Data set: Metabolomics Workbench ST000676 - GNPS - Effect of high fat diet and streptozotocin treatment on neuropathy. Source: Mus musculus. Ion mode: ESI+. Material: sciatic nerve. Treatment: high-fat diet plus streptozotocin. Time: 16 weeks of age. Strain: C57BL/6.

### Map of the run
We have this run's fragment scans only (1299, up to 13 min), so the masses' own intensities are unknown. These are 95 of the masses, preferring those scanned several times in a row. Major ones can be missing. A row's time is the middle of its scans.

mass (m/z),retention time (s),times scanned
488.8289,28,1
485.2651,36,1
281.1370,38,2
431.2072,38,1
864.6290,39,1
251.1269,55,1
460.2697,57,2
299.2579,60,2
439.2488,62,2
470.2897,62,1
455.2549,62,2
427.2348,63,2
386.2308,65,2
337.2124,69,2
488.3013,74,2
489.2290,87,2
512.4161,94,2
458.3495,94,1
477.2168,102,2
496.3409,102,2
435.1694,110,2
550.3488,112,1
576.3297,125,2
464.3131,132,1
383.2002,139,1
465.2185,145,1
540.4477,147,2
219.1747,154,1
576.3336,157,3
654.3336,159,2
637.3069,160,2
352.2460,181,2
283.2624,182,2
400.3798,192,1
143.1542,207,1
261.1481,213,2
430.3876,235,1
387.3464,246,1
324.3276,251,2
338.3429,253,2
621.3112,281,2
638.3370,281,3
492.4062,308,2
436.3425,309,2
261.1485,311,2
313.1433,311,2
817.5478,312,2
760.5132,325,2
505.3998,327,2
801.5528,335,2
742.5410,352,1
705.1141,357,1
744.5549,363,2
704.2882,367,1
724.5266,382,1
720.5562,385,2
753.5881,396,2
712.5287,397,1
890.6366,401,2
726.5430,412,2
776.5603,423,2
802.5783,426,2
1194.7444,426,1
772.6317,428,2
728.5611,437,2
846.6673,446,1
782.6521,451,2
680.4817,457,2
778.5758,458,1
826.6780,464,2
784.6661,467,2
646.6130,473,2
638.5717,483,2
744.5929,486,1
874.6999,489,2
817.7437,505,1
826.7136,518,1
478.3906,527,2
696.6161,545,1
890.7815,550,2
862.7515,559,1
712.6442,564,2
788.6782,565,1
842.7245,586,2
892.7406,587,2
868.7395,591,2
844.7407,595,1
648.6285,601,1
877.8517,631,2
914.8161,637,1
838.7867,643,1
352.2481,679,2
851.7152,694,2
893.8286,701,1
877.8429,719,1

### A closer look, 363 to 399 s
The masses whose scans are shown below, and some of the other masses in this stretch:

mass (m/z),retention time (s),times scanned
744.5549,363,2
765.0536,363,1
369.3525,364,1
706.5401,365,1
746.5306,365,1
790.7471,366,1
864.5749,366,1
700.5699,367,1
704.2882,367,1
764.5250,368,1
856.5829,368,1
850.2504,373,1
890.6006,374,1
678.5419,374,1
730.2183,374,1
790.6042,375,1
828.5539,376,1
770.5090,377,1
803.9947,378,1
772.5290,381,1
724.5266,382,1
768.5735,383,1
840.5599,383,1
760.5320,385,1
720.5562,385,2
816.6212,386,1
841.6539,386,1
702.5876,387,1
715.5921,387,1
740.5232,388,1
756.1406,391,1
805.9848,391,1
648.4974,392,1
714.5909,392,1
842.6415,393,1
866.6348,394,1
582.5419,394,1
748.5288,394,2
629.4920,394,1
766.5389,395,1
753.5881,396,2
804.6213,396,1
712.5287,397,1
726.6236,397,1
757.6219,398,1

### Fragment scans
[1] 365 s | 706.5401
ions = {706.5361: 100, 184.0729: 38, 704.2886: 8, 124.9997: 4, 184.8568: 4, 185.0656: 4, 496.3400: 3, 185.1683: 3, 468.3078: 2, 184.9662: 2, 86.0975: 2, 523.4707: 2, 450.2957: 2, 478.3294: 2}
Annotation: Fragments are those of a phosphatidylcholine. Mass fits PC 30:0, C38H76NO8P, as [M+H]+.
Annotated peaks:
- 124.9997 C2H6O4P+
- 184.0729 C5H15NO4P+
- 450.2957 C22H45NO6P+
- 468.3078 C22H47NO7P+
- 478.3294 C24H49NO6P+
- 496.3400 C24H51NO7P+
- 523.4707 C33H63O4+
- 706.5361 precursor

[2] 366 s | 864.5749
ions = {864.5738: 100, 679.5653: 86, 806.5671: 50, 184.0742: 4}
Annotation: PS 42:6, C48H82NO10P, [M+H]+; phosphatidylserine by its class-specific fragments.
Annotated peaks:
- 806.5671 C46H81NO8P+ loss of C2H2O2
- 864.5738 precursor

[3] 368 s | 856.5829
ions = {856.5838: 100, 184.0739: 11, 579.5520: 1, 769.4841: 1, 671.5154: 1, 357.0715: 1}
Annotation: PC 42:9, C50H82NO8P, [M+H]+; phosphatidylcholine by its class-specific fragments. Only the total of carbons and double bonds is known.
Annotated peaks:
- 184.0739 C5H15NO4P+
- 579.5520 C41H71O+
- 769.4841 C45H70O8P+ loss of C5H13N
- 856.5838 precursor

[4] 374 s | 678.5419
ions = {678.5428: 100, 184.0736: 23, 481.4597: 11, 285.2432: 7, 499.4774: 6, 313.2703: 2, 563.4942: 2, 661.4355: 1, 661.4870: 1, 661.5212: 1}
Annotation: [M+H]+ of PC O-29:0, C37H76NO7P (rule-based lipid annotation).
Annotated peaks:
- 184.0736 C5H15NO4P+
- 285.2432 C17H33O3+
- 481.4597 C31H61O3+
- 678.5428 precursor

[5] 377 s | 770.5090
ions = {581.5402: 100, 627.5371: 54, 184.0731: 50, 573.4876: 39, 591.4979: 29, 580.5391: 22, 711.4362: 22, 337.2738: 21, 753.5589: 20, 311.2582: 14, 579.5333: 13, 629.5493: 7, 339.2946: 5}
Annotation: Tentative composition C43H74NNaO7P+. Another ion of the same compound would help confirm this.
Annotated peaks:
- 311.2582 C19H35O3+
- 337.2738 C21H37O3+
- 580.5391 C38H71NNaO+
- 627.5371 C41H71O4+
- 711.4362 C40H65NaO7P+ loss of C3H9N

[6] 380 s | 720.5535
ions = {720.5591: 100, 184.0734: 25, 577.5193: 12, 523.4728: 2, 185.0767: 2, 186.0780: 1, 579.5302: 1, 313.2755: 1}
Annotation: phosphatidylcholine; PC 31:0; C39H78NO8P; [M+H]+.
Annotated peaks:
- 184.0734 C5H15NO4P+
- 523.4728 C33H63O4+
- 577.5193 C37H69O4+
- 720.5591 precursor

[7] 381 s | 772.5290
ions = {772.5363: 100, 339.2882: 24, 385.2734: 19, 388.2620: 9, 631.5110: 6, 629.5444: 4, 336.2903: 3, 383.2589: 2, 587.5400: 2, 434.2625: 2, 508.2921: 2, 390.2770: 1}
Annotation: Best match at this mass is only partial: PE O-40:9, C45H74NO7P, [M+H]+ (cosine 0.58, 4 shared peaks). No confident formula. Losses from the precursor: C2H8NO4P to 631.5110.

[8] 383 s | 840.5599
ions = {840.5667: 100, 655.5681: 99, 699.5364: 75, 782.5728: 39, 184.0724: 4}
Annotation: Lipid: PE 44:10 (C49H78NO8P, [M+H]+).
Annotated peaks:
- 699.5364 C47H71O4+

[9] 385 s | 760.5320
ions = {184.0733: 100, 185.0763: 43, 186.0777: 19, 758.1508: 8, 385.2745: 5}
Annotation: Level 3: PC O-36:8 | C44H74NO7P | [M+H]+.
Annotated peaks:
- 184.0733 C5H15NO4P+
- 385.2745 C25H37O3+

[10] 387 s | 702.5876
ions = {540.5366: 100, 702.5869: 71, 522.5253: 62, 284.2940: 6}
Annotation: Tentative: HexCer 34:0;O2 (C40H79NO8, [M+H]+).
Annotated peaks:
- 284.2940 C18H38NO+
- 522.5253 C34H68NO2+
- 540.5366 C34H70NO3+
- 702.5869 precursor

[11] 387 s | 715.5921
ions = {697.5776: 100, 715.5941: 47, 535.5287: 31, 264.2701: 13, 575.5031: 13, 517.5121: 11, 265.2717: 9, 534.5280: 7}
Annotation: Tentative composition C41H80NO8+. The selected precursor is its M+1 isotope peak.

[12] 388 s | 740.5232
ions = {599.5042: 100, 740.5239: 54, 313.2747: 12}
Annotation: Composition C41H75NO8P+; not identified further.
Annotated peaks:
- 313.2747 C19H37O3+
- 599.5042 C39H67O4+
- 740.5239 precursor

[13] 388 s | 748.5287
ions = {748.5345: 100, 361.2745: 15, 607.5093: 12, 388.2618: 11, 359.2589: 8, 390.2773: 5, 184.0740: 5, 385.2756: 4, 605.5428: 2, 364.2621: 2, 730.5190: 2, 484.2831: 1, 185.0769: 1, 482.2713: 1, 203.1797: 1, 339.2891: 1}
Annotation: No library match. Formula candidates: C43H75NO7P+, score 0.93. Top candidate: [M+H]+ of C43H74NO7P. Assuming C43H75NO7P+: assigned product ions: 730.5190 C43H73NO6P+, 607.5093 C41H67O3+, 484.2831 C25H43NO6P+, 361.2745 C23H37O3+, 359.2589 C23H35O3+, 339.2891 C21H39O3+, 203.1797 C15H23+, 184.0740 C5H15NO4P+. Losses from the precursor: H2O to 730.5190, C2H8NO4P to 607.5093.

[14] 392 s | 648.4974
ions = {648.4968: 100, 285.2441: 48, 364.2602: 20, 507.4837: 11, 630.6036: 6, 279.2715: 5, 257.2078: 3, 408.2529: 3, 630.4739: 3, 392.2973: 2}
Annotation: Likely formula C35H70NO7P ([M+H]+, ion C35H71NO7P+). A better scan would help confirm this.
Annotated peaks:
- 285.2441 C20H31N+•
- 364.2602 C18H39NO4P+
- 408.2529 C19H39NO6P+
- 648.4968 precursor

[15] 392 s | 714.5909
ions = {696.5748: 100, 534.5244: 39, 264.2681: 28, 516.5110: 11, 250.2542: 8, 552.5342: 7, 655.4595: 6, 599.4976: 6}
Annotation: Likely formula C41H79NO8 ([M+H]+, ion C41H80NO8+).
Annotated peaks:
- 250.2542 C17H32N+
- 264.2681 C18H34N+
- 516.5110 C35H66NO+
- 534.5244 C35H68NO2+
- 552.5342 C35H70NO3+
- 696.5748 C41H78NO7+ loss of H2O

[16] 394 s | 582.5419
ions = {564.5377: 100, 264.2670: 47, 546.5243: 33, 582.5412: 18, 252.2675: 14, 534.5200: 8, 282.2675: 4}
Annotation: [M+H]+ of Cer 36:1;O3, C36H71NO4.
Annotated peaks:
- 252.2675 C17H34N+
- 264.2670 C18H34N+
- 546.5243 C36H68NO2+ loss of 2 H2O
- 564.5377 C36H70NO3+ loss of H2O
- 582.5412 precursor

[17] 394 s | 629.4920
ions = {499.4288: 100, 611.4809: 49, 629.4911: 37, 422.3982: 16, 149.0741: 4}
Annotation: Likely formula C35H68N2O5S ([M+H]+, ion C35H69N2O5S+).
Chance of each structure for C35H68N2O5S [M+H]+:
- 0.11 CCCCCCCCCCCCCCCCCCCCCCCC(=O)SCCNC(=O)CCNC(=O)C(O)C(C)(C)CO (in silico)
- 0.89 other
Annotated peaks:
- 149.0741 C5H13N2OS+
- 422.3982 C27H52NO2+
- 499.4288 C29H59N2O2S+
- 611.4809 C35H67N2O4S+ loss of H2O
- 629.4911 precursor

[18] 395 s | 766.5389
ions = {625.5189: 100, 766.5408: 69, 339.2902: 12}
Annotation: Composition C43H77NO8P+; not identified further.
Annotated peaks:
- 339.2902 C21H39O3+
- 625.5189 C41H69O4+
- 766.5408 precursor

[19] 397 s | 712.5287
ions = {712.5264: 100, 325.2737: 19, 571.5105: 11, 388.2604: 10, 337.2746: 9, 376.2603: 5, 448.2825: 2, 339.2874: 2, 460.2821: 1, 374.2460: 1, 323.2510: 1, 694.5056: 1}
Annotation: Likely formula C40H74NO7P ([M+H]+, ion C40H75NO7P+).
Annotated peaks:
- 325.2737 C20H37O3+
- 337.2746 C21H37O3+
- 339.2874 C21H39O3+
- 376.2603 C19H39NO4P+
- 388.2604 C20H39NO4P+
- 448.2825 C22H43NO6P+
- 460.2821 C23H43NO6P+
- 571.5105 C38H67O3+
- 712.5264 precursor

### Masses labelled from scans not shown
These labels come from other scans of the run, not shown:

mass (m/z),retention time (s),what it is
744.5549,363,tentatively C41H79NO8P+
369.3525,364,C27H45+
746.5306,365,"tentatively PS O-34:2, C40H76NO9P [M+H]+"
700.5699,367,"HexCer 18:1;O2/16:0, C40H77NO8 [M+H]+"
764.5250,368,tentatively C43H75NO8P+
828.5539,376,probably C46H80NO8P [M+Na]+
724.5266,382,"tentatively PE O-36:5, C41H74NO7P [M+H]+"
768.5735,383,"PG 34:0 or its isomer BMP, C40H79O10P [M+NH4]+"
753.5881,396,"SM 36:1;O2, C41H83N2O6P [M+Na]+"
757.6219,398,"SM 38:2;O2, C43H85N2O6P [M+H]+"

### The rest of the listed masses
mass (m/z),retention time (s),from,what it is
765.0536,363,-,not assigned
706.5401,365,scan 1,"PC 30:0, C38H76NO8P [M+H]+"
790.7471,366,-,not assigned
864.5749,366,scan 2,"PS 42:6, C48H82NO10P [M+H]+"
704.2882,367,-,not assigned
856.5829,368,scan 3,"PC 42:9, C50H82NO8P [M+H]+"
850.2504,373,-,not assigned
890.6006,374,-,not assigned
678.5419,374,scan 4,"PC O-29:0, C37H76NO7P [M+H]+"
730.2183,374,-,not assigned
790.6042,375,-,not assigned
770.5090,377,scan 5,tentatively C43H74NNaO7P+
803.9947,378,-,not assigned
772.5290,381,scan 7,not assigned
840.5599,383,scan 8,"PE 44:10, C49H78NO8P [M+H]+"
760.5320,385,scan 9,"PC O-36:8, C44H74NO7P [M+H]+"
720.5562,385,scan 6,"PC 31:0, C39H78NO8P [M+H]+"
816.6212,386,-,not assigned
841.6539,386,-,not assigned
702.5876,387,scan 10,"tentatively HexCer 34:0;O2 or an isomer, C40H79NO8 [M+H]+"
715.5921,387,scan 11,perhaps an isotope peak of C41H80NO8+
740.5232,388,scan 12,C41H75NO8P+
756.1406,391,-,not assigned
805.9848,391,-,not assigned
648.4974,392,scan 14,probably C35H70NO7P [M+H]+
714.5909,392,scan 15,probably C41H79NO8 [M+H]+
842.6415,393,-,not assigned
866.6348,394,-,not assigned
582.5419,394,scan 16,"Cer 36:1;O3, C36H71NO4 [M+H]+"
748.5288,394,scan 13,not assigned
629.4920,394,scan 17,probably C35H68N2O5S [M+H]+
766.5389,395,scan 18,C43H77NO8P+
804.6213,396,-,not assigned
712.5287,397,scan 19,probably C40H74NO7P [M+H]+
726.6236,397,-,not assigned